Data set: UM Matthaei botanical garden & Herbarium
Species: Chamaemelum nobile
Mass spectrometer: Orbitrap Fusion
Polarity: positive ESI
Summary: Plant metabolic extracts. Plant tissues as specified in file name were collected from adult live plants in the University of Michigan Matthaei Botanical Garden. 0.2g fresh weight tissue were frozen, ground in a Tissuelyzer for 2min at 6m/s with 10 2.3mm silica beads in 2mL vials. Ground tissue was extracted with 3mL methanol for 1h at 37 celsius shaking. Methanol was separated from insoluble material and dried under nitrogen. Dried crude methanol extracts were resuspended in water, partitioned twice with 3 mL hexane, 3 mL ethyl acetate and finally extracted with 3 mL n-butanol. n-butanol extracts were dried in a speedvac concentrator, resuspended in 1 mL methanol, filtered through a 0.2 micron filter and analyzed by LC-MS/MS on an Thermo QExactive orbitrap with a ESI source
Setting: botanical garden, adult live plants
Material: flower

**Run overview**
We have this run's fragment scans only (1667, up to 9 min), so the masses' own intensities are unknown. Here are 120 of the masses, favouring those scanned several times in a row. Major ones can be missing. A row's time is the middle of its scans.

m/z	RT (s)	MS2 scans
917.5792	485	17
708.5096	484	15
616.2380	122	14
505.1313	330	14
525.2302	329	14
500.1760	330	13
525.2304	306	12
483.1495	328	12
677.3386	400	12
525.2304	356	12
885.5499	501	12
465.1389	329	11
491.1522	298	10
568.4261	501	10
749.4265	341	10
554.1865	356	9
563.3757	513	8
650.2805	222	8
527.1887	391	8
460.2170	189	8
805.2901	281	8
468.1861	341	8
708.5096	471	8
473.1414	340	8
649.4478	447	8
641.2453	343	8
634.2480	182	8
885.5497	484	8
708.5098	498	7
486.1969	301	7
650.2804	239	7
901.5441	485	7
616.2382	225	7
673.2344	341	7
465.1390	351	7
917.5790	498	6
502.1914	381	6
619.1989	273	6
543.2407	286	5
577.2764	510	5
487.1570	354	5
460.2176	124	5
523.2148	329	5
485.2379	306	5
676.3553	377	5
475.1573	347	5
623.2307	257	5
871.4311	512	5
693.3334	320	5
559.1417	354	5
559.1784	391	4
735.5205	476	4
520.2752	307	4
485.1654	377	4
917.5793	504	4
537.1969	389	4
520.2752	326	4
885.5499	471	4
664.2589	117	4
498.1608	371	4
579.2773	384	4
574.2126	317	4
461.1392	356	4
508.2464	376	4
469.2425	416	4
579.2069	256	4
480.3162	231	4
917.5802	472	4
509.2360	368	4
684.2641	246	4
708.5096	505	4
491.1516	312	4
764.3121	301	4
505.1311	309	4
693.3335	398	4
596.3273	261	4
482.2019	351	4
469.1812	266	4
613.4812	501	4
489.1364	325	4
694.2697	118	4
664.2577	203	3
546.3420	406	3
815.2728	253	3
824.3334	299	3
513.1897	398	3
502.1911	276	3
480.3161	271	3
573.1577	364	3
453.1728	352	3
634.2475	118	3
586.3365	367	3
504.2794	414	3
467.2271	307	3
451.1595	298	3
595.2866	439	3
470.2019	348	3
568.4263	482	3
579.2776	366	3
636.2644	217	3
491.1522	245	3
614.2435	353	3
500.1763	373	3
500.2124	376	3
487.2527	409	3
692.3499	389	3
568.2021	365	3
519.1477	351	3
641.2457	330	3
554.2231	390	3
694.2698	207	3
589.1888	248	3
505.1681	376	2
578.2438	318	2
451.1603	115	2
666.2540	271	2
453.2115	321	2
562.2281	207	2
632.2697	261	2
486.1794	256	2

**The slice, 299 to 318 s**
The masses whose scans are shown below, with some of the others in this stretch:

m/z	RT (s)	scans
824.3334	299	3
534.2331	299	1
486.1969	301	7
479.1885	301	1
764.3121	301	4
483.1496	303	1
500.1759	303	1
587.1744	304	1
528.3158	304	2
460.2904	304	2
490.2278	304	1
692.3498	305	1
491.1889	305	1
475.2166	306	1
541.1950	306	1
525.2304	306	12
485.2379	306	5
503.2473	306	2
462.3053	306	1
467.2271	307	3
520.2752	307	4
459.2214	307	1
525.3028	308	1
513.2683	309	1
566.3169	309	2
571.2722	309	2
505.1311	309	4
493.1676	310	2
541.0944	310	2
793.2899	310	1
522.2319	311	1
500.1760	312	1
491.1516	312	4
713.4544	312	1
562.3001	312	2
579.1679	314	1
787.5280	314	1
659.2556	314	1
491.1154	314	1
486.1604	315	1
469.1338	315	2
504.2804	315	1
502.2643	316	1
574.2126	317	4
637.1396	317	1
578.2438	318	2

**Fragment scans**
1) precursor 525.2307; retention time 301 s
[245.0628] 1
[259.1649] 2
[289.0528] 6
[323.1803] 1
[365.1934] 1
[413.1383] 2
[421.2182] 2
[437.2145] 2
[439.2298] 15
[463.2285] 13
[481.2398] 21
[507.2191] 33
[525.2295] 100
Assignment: Likely formula C24H38O11 ([M+Na]+, ion C24H38NaO11+). Confidence 0.94.
Peak formulas, by exact mass:
  m/z 289.0528 C9H14NaO9+
  m/z 421.2182 C21H34NaO7+
  m/z 437.2145 C21H34NaO8+ (loss of C3H4O3)
  m/z 439.2298 C21H36NaO8+ (loss of C3H2O3)
  m/z 463.2285 C23H36NaO8+ (loss of CH2O3)
  m/z 481.2398 C23H38NaO9+ (loss of CO2)
  m/z 507.2191 C24H36NaO10+ (loss of H2O)
  m/z 525.2295 C24H38NaO11+ (precursor)

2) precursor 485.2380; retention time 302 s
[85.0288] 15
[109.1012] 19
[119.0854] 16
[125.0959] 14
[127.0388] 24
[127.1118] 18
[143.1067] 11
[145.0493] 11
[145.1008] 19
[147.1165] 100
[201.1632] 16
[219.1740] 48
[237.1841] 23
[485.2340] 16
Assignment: Ion formula C24H37O10+; adduct and structure open. Confidence 0.97.
Peak formulas, by exact mass:
  m/z 85.0288 C4H5O2+
  m/z 109.1012 C8H13+
  m/z 119.0854 C9H11+
  m/z 125.0959 C8H13O+
  m/z 127.0388 C6H7O3+
  m/z 127.1118 C8H15O+
  m/z 143.1067 C8H15O2+
  m/z 145.0493 C6H9O4+
  m/z 145.1008 C11H13+
  m/z 147.1165 C11H15+
  m/z 201.1632 C15H21+
  m/z 219.1740 C15H23O+
  m/z 237.1841 C15H25O2+
  m/z 485.2340 C24H37O10+ (precursor)

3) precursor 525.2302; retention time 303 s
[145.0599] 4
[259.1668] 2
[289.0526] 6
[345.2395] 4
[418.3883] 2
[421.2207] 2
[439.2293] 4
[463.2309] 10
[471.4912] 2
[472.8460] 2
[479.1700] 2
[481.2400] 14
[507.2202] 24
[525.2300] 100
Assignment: Likely formula C24H38O11 ([M+Na]+, ion C24H38NaO11+). Confidence 0.92.
Peak formulas, by exact mass:
  m/z 259.1668 C15H24NaO2+
  m/z 289.0526 C9H14NaO9+
  m/z 345.2395 C20H34NaO3+
  m/z 439.2293 C21H36NaO8+ (loss of C3H2O3)
  m/z 463.2309 C23H36NaO8+ (loss of CH2O3)
  m/z 481.2400 C23H38NaO9+ (loss of CO2)
  m/z 507.2202 C24H36NaO10+ (loss of H2O)
  m/z 525.2300 C24H38NaO11+ (precursor)

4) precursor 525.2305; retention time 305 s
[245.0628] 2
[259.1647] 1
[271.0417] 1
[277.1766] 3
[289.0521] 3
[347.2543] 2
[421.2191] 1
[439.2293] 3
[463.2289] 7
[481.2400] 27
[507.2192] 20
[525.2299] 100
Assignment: Likely formula C24H38O11 ([M+Na]+, ion C24H38NaO11+). Confidence 0.95.
Peak formulas, by exact mass:
  m/z 245.0628 C8H14NaO7+
  m/z 271.0417 C9H12NaO8+
  m/z 277.1766 C15H26NaO3+
  m/z 289.0521 C9H14NaO9+
  m/z 347.2543 C20H36NaO3+
  m/z 421.2191 C21H34NaO7+
  m/z 439.2293 C21H36NaO8+ (loss of C3H2O3)
  m/z 463.2289 C23H36NaO8+ (loss of CH2O3)
  m/z 481.2400 C23H38NaO9+ (loss of CO2)
  m/z 507.2192 C24H36NaO10+ (loss of H2O)
  m/z 525.2299 C24H38NaO11+ (precursor)

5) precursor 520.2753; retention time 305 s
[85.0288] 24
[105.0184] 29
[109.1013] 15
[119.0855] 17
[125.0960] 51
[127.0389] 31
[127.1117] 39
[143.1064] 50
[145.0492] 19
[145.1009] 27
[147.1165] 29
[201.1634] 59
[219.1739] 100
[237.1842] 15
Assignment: Elutes with scan 1, and the two masses fit one molecule, C24H38O11, as [M+Na]+ there and [M+NH4]+ here. So this ion is probably C24H42NO11+.
Peak formulas, by exact mass:
  m/z 85.0288 C4H5O2+
  m/z 105.0184 C3H5O4+
  m/z 109.1013 C8H13+
  m/z 119.0855 C9H11+
  m/z 125.0960 C8H13O+
  m/z 127.0389 C6H7O3+
  m/z 127.1117 C8H15O+
  m/z 143.1064 C8H15O2+
  m/z 145.0492 C6H9O4+
  m/z 145.1009 C11H13+
  m/z 147.1165 C11H15+
  m/z 201.1634 C15H21+
  m/z 219.1739 C15H23O+
  m/z 237.1842 C15H25O2+

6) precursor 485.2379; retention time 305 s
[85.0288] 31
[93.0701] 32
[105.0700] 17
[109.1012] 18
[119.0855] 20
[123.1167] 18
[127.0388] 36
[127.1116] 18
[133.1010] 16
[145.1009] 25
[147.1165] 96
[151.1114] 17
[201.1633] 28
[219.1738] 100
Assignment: Ion formula C24H37O10+; adduct and structure open. Confidence 0.97.
Peak formulas, by exact mass:
  m/z 85.0288 C4H5O2+
  m/z 93.0701 C7H9+
  m/z 105.0700 C8H9+
  m/z 109.1012 C8H13+
  m/z 119.0855 C9H11+
  m/z 123.1167 C9H15+
  m/z 127.0388 C6H7O3+
  m/z 127.1116 C8H15O+
  m/z 133.1010 C10H13+
  m/z 145.1009 C11H13+
  m/z 147.1165 C11H15+
  m/z 151.1114 C10H15O+
  m/z 201.1633 C15H21+
  m/z 219.1738 C15H23O+

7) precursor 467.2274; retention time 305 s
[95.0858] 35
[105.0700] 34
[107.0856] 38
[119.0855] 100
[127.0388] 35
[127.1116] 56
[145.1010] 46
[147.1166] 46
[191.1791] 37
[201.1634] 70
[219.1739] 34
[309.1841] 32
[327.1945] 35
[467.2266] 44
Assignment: Ion formula probably C24H35O9+. Confidence 0.82.
Peak formulas, by exact mass:
  m/z 95.0858 C7H11+
  m/z 105.0700 C8H9+
  m/z 107.0856 C8H11+
  m/z 119.0855 C9H11+
  m/z 127.0388 C6H7O3+
  m/z 127.1116 C8H15O+
  m/z 145.1010 C11H13+
  m/z 147.1166 C11H15+
  m/z 191.1791 C14H23+
  m/z 201.1634 C15H21+
  m/z 219.1739 C15H23O+
  m/z 309.1841 C21H25O2+
  m/z 327.1945 C21H27O3+
  m/z 467.2266 C24H35O9+ (precursor)

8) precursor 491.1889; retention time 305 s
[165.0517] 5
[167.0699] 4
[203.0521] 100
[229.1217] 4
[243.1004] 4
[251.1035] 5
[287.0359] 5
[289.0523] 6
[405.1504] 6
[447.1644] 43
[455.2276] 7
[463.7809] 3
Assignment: Ranked ion formulas (unconfirmed): C23H32NaO10+ 0.57. The first would be C23H32O10 as [M+Na]+. If C23H32NaO10+: assigned product ions: 405.1504 C19H26NaO8+, 289.0523 C9H14NaO9+, 251.1035 C15H16NaO2+, 203.0521 C6H12NaO6+, 165.0517 C7H10NaO3+. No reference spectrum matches.

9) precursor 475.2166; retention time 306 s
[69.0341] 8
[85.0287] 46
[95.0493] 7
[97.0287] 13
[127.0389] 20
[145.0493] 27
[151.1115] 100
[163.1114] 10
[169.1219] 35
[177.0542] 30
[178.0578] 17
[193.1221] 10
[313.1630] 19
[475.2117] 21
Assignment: Ion formula probably C22H35O11+. Confidence 0.80.
Peak formulas, by exact mass:
  m/z 69.0341 C4H5O+
  m/z 85.0287 C4H5O2+
  m/z 95.0493 C6H7O+
  m/z 97.0287 C5H5O2+
  m/z 127.0389 C6H7O3+
  m/z 145.0493 C6H9O4+
  m/z 151.1115 C10H15O+
  m/z 163.1114 C11H15O+
  m/z 169.1219 C10H17O2+
  m/z 177.0542 C10H9O3+
  m/z 193.1221 C12H17O2+

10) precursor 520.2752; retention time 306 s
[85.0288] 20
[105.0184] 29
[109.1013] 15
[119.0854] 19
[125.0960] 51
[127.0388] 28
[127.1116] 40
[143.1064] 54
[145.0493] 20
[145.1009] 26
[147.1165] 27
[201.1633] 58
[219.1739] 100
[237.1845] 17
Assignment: Appears at about the same time as scan 1, and the two masses fit one molecule, C24H38O11, as [M+Na]+ there and [M+NH4]+ here. That would make the ion C24H42NO11+.
Peak formulas, by exact mass:
  m/z 85.0288 C4H5O2+
  m/z 105.0184 C3H5O4+
  m/z 109.1013 C8H13+
  m/z 119.0854 C9H11+
  m/z 125.0960 C8H13O+
  m/z 127.0388 C6H7O3+
  m/z 127.1116 C8H15O+
  m/z 143.1064 C8H15O2+
  m/z 145.0493 C6H9O4+
  m/z 145.1009 C11H13+
  m/z 147.1165 C11H15+
  m/z 201.1633 C15H21+
  m/z 219.1739 C15H23O+
  m/z 237.1845 C15H25O2+

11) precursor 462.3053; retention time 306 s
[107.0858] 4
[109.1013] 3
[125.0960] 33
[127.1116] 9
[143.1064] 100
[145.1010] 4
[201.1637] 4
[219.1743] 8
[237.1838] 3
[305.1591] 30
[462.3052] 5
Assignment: Likely formula C23H40O8 ([M+NH4]+, ion C23H44NO8+). A better scan would help confirm this. Confidence 0.74.
Peak formulas, by exact mass:
  m/z 125.0960 C8H13O+
  m/z 127.1116 C8H15O+
  m/z 143.1064 C8H15O2+
  m/z 145.1010 C11H13+
  m/z 219.1743 C15H23O+
  m/z 305.1591 C14H25O7+
  m/z 462.3052 C23H44NO8+ (precursor)

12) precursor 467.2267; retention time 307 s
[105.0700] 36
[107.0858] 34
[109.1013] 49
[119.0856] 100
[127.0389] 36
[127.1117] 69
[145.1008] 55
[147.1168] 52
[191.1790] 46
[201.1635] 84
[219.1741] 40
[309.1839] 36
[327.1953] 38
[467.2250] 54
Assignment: Ranked ion formulas (unconfirmed): C24H35O9+ 0.90. The first would be C24H34O9 as [M+H]+. If C24H35O9+: assigned product ions: 327.1953 C21H27O3+, 309.1839 C21H25O2+, 219.1741 C15H23O+, 201.1635 C15H21+, 191.1790 C14H23+, 147.1168 C11H15+, 145.1008 C11H13+, 127.1117 C8H15O+, 127.0389 C6H7O3+, 119.0856 C9H11+, 109.1013 C8H13+, 107.0858 C8H11+, 105.0700 C8H9+. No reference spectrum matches.

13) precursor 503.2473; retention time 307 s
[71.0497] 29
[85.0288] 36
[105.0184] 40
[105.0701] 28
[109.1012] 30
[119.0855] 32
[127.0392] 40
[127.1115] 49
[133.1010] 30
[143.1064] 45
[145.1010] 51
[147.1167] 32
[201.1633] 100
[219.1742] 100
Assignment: Elutes with scan 1, and together they fit one molecule, C24H38O11, as [M+Na]+ there and [M+H]+ here. So this ion is probably C24H39O11+.
Peak formulas, by exact mass:
  m/z 71.0497 C4H7O+
  m/z 85.0288 C4H5O2+
  m/z 105.0184 C3H5O4+
  m/z 105.0701 C8H9+
  m/z 109.1012 C8H13+
  m/z 119.0855 C9H11+
  m/z 127.0392 C6H7O3+
  m/z 127.1115 C8H15O+
  m/z 133.1010 C10H13+
  m/z 143.1064 C8H15O2+
  m/z 145.1010 C11H13+
  m/z 147.1167 C11H15+
  m/z 201.1633 C15H21+
  m/z 219.1742 C15H23O+

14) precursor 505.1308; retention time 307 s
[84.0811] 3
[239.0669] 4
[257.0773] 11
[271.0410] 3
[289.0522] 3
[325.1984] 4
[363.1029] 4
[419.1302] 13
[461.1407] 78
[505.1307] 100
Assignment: Likely formula C22H26O12 ([M+Na]+, ion C22H26NaO12+). Confidence 0.98.
Peak formulas, by exact mass:
  m/z 239.0669 C13H12NaO3+
  m/z 419.1302 C19H24NaO9+ (loss of C3H2O3)
  m/z 461.1407 C21H26NaO10+ (loss of CO2)
  m/z 505.1307 C22H26NaO12+ (precursor)

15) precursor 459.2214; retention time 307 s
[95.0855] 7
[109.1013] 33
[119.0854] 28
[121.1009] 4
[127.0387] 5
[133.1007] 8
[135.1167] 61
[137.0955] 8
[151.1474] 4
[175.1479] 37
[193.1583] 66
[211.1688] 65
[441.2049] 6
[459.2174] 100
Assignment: Mass differences fit C12H20O10 to 135.1167. Ranked ion formulas (unconfirmed): C22H35O10+ 0.56. The first would be C22H34O10 as [M+H]+. If C22H35O10+: assigned ions: 211.1688 C13H23O2+, 193.1583 C13H21O+, 175.1479 C13H19+, 151.1474 C11H19+, 137.0955 C9H13O+, 135.1167 C10H15+, 133.1007 C10H13+, 127.0387 C6H7O3+, 121.1009 C9H13+, 119.0854 C9H11+, 109.1013 C8H13+, 95.0855 C7H11+. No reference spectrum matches.

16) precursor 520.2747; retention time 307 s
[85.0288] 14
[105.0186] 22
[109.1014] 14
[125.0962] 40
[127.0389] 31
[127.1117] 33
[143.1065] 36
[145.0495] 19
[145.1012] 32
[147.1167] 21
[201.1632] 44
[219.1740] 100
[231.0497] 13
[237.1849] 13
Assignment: Comes out with scan 1, and together they fit one molecule, C24H38O11, as [M+Na]+ there and [M+NH4]+ here. That would make the ion C24H42NO11+.
Peak formulas, by exact mass:
  m/z 85.0288 C4H5O2+
  m/z 105.0186 C3H5O4+
  m/z 109.1014 C8H13+
  m/z 125.0962 C8H13O+
  m/z 127.0389 C6H7O3+
  m/z 127.1117 C8H15O+
  m/z 143.1065 C8H15O2+
  m/z 145.0495 C6H9O4+
  m/z 145.1012 C11H13+
  m/z 147.1167 C11H15+
  m/z 201.1632 C15H21+
  m/z 219.1740 C15H23O+
  m/z 231.0497 C9H11O7+
  m/z 237.1849 C15H25O2+

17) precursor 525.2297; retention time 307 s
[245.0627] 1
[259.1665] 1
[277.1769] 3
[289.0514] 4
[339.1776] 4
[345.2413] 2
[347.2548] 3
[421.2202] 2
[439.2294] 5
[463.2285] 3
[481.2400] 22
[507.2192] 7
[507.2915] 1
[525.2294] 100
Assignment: Likely formula C24H38O11 ([M+Na]+, ion C24H38NaO11+). Confidence 0.92.
Peak formulas, by exact mass:
  m/z 245.0627 C8H14NaO7+
  m/z 259.1665 C15H24NaO2+
  m/z 277.1769 C15H26NaO3+
  m/z 339.1776 C16H28NaO6+
  m/z 347.2548 C20H36NaO3+
  m/z 421.2202 C21H34NaO7+
  m/z 439.2294 C21H36NaO8+ (loss of C3H2O3)
  m/z 463.2285 C23H36NaO8+ (loss of CH2O3)
  m/z 481.2400 C23H38NaO9+ (loss of CO2)
  m/z 507.2192 C24H36NaO10+ (loss of H2O)
  m/z 525.2294 C24H38NaO11+ (precursor)

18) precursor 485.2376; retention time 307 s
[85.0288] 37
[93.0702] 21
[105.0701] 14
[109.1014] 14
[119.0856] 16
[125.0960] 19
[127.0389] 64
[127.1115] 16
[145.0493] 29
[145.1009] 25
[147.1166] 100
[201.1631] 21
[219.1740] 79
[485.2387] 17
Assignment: Ion formula C24H37O10+; adduct and structure open. Confidence 0.97.
Peak formulas, by exact mass:
  m/z 85.0288 C4H5O2+
  m/z 93.0702 C7H9+
  m/z 105.0701 C8H9+
  m/z 109.1014 C8H13+
  m/z 119.0856 C9H11+
  m/z 125.0960 C8H13O+
  m/z 127.0389 C6H7O3+
  m/z 127.1115 C8H15O+
  m/z 145.0493 C6H9O4+
  m/z 145.1009 C11H13+
  m/z 147.1166 C11H15+
  m/z 201.1631 C15H21+
  m/z 219.1740 C15H23O+
  m/z 485.2387 C24H37O10+ (precursor)

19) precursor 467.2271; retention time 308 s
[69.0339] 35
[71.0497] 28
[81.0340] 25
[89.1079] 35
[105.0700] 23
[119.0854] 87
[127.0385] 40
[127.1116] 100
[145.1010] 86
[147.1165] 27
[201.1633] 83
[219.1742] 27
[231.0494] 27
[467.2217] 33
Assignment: Ion formula probably C24H35O9+. Confidence 0.82.
Peak formulas, by exact mass:
  m/z 69.0339 C4H5O+
  m/z 71.0497 C4H7O+
  m/z 81.0340 C5H5O+
  m/z 105.0700 C8H9+
  m/z 119.0854 C9H11+
  m/z 127.0385 C6H7O3+
  m/z 127.1116 C8H15O+
  m/z 145.1010 C11H13+
  m/z 147.1165 C11H15+
  m/z 201.1633 C15H21+
  m/z 219.1742 C15H23O+
  m/z 231.0494 C9H11O7+

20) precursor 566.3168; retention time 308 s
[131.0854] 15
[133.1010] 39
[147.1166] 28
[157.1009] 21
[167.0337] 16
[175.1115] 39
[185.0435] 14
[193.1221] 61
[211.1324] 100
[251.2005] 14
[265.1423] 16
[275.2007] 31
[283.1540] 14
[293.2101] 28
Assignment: Likely formula C26H44O12 ([M+NH4]+, ion C26H48NO12+). Confidence 0.84.
Peak formulas, by exact mass:
  m/z 131.0854 C10H11+
  m/z 133.1010 C10H13+
  m/z 147.1166 C11H15+
  m/z 157.1009 C12H13+
  m/z 167.0337 C8H7O4+
  m/z 175.1115 C12H15O+
  m/z 193.1221 C12H17O2+
  m/z 211.1324 C12H19O3+
  m/z 251.2005 C16H27O2+
  m/z 265.1423 C15H21O4+
  m/z 275.2007 C18H27O2+
  m/z 283.1540 C15H23O5+
  m/z 293.2101 C18H29O3+

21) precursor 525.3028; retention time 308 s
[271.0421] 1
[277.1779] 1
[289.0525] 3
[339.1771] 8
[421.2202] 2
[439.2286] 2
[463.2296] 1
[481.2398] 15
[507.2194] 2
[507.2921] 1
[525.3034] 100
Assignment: Ion formula probably C26H46NaO9+. Confidence 0.53.
Peak formulas, by exact mass:
  m/z 271.0421 C9H12NaO8+
  m/z 277.1779 C15H26NaO3+
  m/z 289.0525 C9H14NaO9+
  m/z 339.1771 C16H28NaO6+
  m/z 421.2202 C21H34NaO7+
  m/z 439.2286 C21H36NaO8+ (loss of C5H10O)
  m/z 481.2398 C23H38NaO9+ (loss of C3H8)
  m/z 507.2921 C26H44NaO8+ (loss of H2O)
  m/z 525.3034 C26H46NaO9+ (precursor)

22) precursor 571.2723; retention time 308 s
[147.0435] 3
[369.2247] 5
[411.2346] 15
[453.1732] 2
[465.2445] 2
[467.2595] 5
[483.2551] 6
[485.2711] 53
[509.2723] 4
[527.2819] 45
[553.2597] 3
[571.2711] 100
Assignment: Elutes with scan 20, and the two masses fit one molecule, C26H44O12, as [M+NH4]+ there and [M+Na]+ here. That would make the ion C26H44NaO12+.
Peak formulas, by exact mass:
  m/z 147.0435 C9H7O2+
  m/z 369.2247 C18H34NaO6+
  m/z 411.2346 C20H36NaO7+
  m/z 465.2445 C23H38NaO8+
  m/z 483.2551 C23H40NaO9+ (loss of C3H4O3)
  m/z 485.2711 C23H42NaO9+ (loss of C3H2O3)
  m/z 509.2723 C25H42NaO9+ (loss of CH2O3)
  m/z 527.2819 C25H44NaO10+ (loss of CO2)
  m/z 553.2597 C26H42NaO11+ (loss of H2O)
  m/z 571.2711 C26H44NaO12+ (precursor)

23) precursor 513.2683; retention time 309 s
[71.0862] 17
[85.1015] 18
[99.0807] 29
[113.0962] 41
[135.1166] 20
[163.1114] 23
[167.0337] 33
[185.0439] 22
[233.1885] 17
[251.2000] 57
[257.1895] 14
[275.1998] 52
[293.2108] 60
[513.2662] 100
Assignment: Ranked ion formulas (unconfirmed): C26H41O10+ 0.70. If C26H41O10+: peaks explained: 293.2108 C18H29O3+, 275.1998 C18H27O2+, 257.1895 C18H25O+, 251.2000 C16H27O2+, 185.0439 C8H9O5+, 167.0337 C8H7O4+, 163.1114 C11H15O+, 135.1166 C10H15+, 113.0962 C7H13O+, 99.0807 C6H11O+, 85.1015 C6H13+, 71.0862 C5H11+. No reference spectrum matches.

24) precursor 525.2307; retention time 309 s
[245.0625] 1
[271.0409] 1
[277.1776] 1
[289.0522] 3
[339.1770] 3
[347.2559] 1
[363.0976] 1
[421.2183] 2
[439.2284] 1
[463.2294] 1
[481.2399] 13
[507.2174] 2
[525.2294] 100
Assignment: Likely formula C24H38O11 ([M+Na]+, ion C24H38NaO11+). Confidence 0.88.
Peak formulas, by exact mass:
  m/z 245.0625 C8H14NaO7+
  m/z 277.1776 C15H26NaO3+
  m/z 289.0522 C9H14NaO9+
  m/z 339.1770 C16H28NaO6+
  m/z 421.2183 C21H34NaO7+
  m/z 439.2284 C21H36NaO8+ (loss of C3H2O3)
  m/z 463.2294 C23H36NaO8+ (loss of CH2O3)
  m/z 481.2399 C23H38NaO9+ (loss of CO2)
  m/z 525.2294 C24H38NaO11+ (precursor)

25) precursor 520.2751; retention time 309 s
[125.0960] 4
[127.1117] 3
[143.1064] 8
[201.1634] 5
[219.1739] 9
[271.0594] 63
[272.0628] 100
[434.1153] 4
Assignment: Elutes with scan 1, and together they fit one molecule, C24H38O11, as [M+Na]+ there and [M+NH4]+ here. So this ion is probably C24H42NO11+.

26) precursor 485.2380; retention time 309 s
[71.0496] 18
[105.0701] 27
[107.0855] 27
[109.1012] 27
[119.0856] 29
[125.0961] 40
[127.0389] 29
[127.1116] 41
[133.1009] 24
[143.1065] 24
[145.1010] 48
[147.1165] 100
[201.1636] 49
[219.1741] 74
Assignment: Ion formula C24H37O10+; adduct and structure open. Confidence 0.97.
Peak formulas, by exact mass:
  m/z 71.0496 C4H7O+
  m/z 105.0701 C8H9+
  m/z 107.0855 C8H11+
  m/z 109.1012 C8H13+
  m/z 119.0856 C9H11+
  m/z 125.0961 C8H13O+
  m/z 127.0389 C6H7O3+
  m/z 127.1116 C8H15O+
  m/z 133.1009 C10H13+
  m/z 143.1065 C8H15O2+
  m/z 145.1010 C11H13+
  m/z 147.1165 C11H15+
  m/z 201.1636 C15H21+
  m/z 219.1741 C15H23O+

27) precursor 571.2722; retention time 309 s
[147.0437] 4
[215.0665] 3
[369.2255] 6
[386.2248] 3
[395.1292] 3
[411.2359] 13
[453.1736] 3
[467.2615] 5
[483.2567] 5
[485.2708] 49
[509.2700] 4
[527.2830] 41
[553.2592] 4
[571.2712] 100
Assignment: Appears at about the same time as scan 20, and together they fit one molecule, C26H44O12, as [M+NH4]+ there and [M+Na]+ here. That would make the ion C26H44NaO12+.
Peak formulas, by exact mass:
  m/z 147.0437 C9H7O2+
  m/z 369.2255 C18H34NaO6+
  m/z 411.2359 C20H36NaO7+
  m/z 453.1736 C20H30NaO10+
  m/z 467.2615 C23H40NaO8+
  m/z 483.2567 C23H40NaO9+ (loss of C3H4O3)
  m/z 485.2708 C23H42NaO9+ (loss of C3H2O3)
  m/z 509.2700 C25H42NaO9+ (loss of CH2O3)
  m/z 527.2830 C25H44NaO10+ (loss of CO2)
  m/z 571.2712 C26H44NaO12+ (precursor)

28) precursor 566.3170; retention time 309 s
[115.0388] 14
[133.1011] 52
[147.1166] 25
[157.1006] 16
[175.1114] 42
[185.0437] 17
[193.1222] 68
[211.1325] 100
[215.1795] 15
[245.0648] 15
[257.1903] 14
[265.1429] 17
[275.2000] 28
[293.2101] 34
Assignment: Likely formula C26H44O12 ([M+NH4]+, ion C26H48NO12+). Confidence 0.83.
Peak formulas, by exact mass:
  m/z 115.0388 C5H7O3+
  m/z 133.1011 C10H13+
  m/z 147.1166 C11H15+
  m/z 157.1006 C12H13+
  m/z 175.1114 C12H15O+
  m/z 185.0437 C8H9O5+
  m/z 193.1222 C12H17O2+
  m/z 211.1325 C12H19O3+
  m/z 215.1795 C16H23+
  m/z 245.0648 C10H13O7+
  m/z 257.1903 C18H25O+
  m/z 265.1429 C15H21O4+
  m/z 275.2000 C18H27O2+
  m/z 293.2101 C18H29O3+

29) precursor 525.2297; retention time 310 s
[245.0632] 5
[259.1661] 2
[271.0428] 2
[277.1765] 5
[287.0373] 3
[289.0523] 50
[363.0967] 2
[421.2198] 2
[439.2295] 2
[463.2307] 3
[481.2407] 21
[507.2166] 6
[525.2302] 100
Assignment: Likely formula C24H38O11 ([M+Na]+, ion C24H38NaO11+). Confidence 0.93.
Peak formulas, by exact mass:
  m/z 245.0632 C8H14NaO7+
  m/z 259.1661 C15H24NaO2+
  m/z 271.0428 C9H12NaO8+
  m/z 277.1765 C15H26NaO3+
  m/z 287.0373 C9H12NaO9+
  m/z 289.0523 C9H14NaO9+
  m/z 421.2198 C21H34NaO7+
  m/z 439.2295 C21H36NaO8+ (loss of C3H2O3)
  m/z 463.2307 C23H36NaO8+ (loss of CH2O3)
  m/z 481.2407 C23H38NaO9+ (loss of CO2)
  m/z 525.2302 C24H38NaO11+ (precursor)

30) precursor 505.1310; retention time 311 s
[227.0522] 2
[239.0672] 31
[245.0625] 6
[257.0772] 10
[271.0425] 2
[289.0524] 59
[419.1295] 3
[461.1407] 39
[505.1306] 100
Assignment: Likely formula C22H26O12 ([M+Na]+, ion C22H26NaO12+). Confidence 0.95.
Peak formulas, by exact mass:
  m/z 239.0672 C13H12NaO3+
  m/z 245.0625 C8H14NaO7+
  m/z 271.0425 C9H12NaO8+
  m/z 289.0524 C9H14NaO9+
  m/z 419.1295 C19H24NaO9+ (loss of C3H2O3)
  m/z 461.1407 C21H26NaO10+ (loss of CO2)
  m/z 505.1306 C22H26NaO12+ (precursor)

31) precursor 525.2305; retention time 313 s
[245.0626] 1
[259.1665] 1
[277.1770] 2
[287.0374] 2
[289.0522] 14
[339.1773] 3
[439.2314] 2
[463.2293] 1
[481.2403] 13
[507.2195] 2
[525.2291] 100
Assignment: Likely formula C24H38O11 ([M+Na]+, ion C24H38NaO11+). Confidence 0.93.
Peak formulas, by exact mass:
  m/z 245.0626 C8H14NaO7+
  m/z 259.1665 C15H24NaO2+
  m/z 277.1770 C15H26NaO3+
  m/z 287.0374 C9H12NaO9+
  m/z 289.0522 C9H14NaO9+
  m/z 339.1773 C16H28NaO6+
  m/z 439.2314 C21H36NaO8+ (loss of C3H2O3)
  m/z 463.2293 C23H36NaO8+ (loss of CH2O3)
  m/z 481.2403 C23H38NaO9+ (loss of CO2)
  m/z 507.2195 C24H36NaO10+ (loss of H2O)
  m/z 525.2291 C24H38NaO11+ (precursor)

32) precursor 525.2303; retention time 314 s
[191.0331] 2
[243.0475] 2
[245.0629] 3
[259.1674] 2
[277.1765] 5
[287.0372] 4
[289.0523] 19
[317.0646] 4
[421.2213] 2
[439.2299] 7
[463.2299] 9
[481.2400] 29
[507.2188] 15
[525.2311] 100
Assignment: Likely formula C24H38O11 ([M+Na]+, ion C24H38NaO11+). Confidence 0.89.
Peak formulas, by exact mass:
  m/z 191.0331 C10H7O4+
  m/z 243.0475 C8H12NaO7+
  m/z 245.0629 C8H14NaO7+
  m/z 259.1674 C15H24NaO2+
  m/z 277.1765 C15H26NaO3+
  m/z 287.0372 C9H12NaO9+
  m/z 289.0523 C9H14NaO9+
  m/z 439.2299 C21H36NaO8+ (loss of C3H2O3)
  m/z 463.2299 C23H36NaO8+ (loss of CH2O3)
  m/z 481.2400 C23H38NaO9+ (loss of CO2)
  m/z 507.2188 C24H36NaO10+ (loss of H2O)
  m/z 525.2311 C24H38NaO11+ (precursor)

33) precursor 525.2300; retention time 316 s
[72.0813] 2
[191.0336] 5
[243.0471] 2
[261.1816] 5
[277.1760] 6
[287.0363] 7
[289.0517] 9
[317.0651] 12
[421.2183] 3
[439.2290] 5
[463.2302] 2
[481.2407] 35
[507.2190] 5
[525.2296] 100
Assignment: Likely formula C24H38O11 ([M+Na]+, ion C24H38NaO11+). Confidence 0.94.
Peak formulas, by exact mass:
  m/z 191.0336 C10H7O4+
  m/z 243.0471 C8H12NaO7+
  m/z 261.1816 C15H26NaO2+
  m/z 287.0363 C9H12NaO9+
  m/z 421.2183 C21H34NaO7+
  m/z 439.2290 C21H36NaO8+ (loss of C3H2O3)
  m/z 463.2302 C23H36NaO8+ (loss of CH2O3)
  m/z 481.2407 C23H38NaO9+ (loss of CO2)
  m/z 507.2190 C24H36NaO10+ (loss of H2O)
  m/z 525.2296 C24H38NaO11+ (precursor)

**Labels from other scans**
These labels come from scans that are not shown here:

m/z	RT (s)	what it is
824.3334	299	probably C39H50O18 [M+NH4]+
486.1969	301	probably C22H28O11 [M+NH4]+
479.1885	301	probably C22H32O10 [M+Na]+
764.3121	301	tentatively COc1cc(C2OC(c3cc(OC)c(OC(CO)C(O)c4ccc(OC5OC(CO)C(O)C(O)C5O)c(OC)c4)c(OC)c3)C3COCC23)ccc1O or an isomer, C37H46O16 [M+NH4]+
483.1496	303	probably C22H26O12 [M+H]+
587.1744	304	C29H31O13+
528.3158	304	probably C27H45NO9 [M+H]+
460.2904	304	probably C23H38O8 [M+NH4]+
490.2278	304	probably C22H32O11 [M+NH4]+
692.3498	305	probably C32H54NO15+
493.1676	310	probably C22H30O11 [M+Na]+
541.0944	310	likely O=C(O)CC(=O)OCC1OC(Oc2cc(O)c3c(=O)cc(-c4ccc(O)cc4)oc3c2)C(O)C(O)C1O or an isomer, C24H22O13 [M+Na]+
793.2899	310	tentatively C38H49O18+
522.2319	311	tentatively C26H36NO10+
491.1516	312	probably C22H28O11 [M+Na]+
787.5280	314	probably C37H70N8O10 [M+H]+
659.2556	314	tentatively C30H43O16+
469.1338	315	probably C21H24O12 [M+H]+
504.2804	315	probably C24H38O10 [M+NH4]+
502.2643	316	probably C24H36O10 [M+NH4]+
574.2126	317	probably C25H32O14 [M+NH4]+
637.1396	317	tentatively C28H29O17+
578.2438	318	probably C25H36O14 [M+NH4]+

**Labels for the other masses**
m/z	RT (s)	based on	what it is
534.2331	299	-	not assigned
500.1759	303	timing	probably [M+NH4]+ of the molecule that gives 483.1496 (C22H26O12)
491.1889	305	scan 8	not assigned
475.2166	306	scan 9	tentatively C22H35O11+
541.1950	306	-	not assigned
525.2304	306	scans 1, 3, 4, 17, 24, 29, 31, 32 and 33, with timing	probably [M+Na]+ of the molecule that gives 520.2752 (C24H38O11)
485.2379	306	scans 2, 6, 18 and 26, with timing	probably [M+H-H2O]+ of the molecule that gives 520.2752 (C24H38O11)
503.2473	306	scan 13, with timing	probably [M+H]+ of the molecule that gives 520.2752 (C24H38O11)
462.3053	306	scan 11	probably C23H40O8 [M+NH4]+
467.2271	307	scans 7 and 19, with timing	probably [M+H-2H2O]+ of the molecule that gives 520.2752 (C24H38O11)
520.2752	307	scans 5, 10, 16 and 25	probably C24H38O11 [M+NH4]+
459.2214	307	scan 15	not assigned
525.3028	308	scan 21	tentatively C26H46NaO9+
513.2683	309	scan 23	not assigned
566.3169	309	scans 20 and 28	probably C26H44O12 [M+NH4]+
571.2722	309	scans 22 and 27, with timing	probably [M+Na]+ of the molecule that gives 566.3169 (C26H44O12)
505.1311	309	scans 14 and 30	probably C22H26O12 [M+Na]+
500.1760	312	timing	probably [M+NH4]+ of the molecule that gives 505.1311 (C22H26O12)
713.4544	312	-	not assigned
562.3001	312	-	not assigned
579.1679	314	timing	probably [M+Na]+ of the molecule that gives 574.2126 (C25H32O14)
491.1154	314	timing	probably [M+Na]+ of the molecule that gives 469.1338 (C21H24O12)
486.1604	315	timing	probably [M+NH4]+ of the molecule that gives 469.1338 (C21H24O12)

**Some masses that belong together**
- At 303 s, 2 masses probably come from one molecule, C22H26O12: 483.1496 [M+H]+ and 500.1759 [M+NH4]+.
- At 307 s, 5 masses probably come from one molecule, C24H38O11: 520.2752 [M+NH4]+, 503.2473 [M+H]+, 525.2304 [M+Na]+, 485.2379 [M+H-H2O]+ and 467.2271 [M+H-2H2O]+.
- At 309 s, 2 masses probably come from one molecule, C26H44O12: 566.3169 [M+NH4]+ and 571.2722 [M+Na]+.
- At 309 s, 2 masses probably come from one molecule, C22H26O12: 505.1311 [M+Na]+ and 500.1760 [M+NH4]+.
- At 315 s, 3 masses probably come from one molecule, C21H24O12: 469.1338 [M+H]+, 491.1154 [M+Na]+ and 486.1604 [M+NH4]+.
- At 317 s, 2 masses probably come from one molecule, C25H32O14: 574.2126 [M+NH4]+ and 579.1679 [M+Na]+.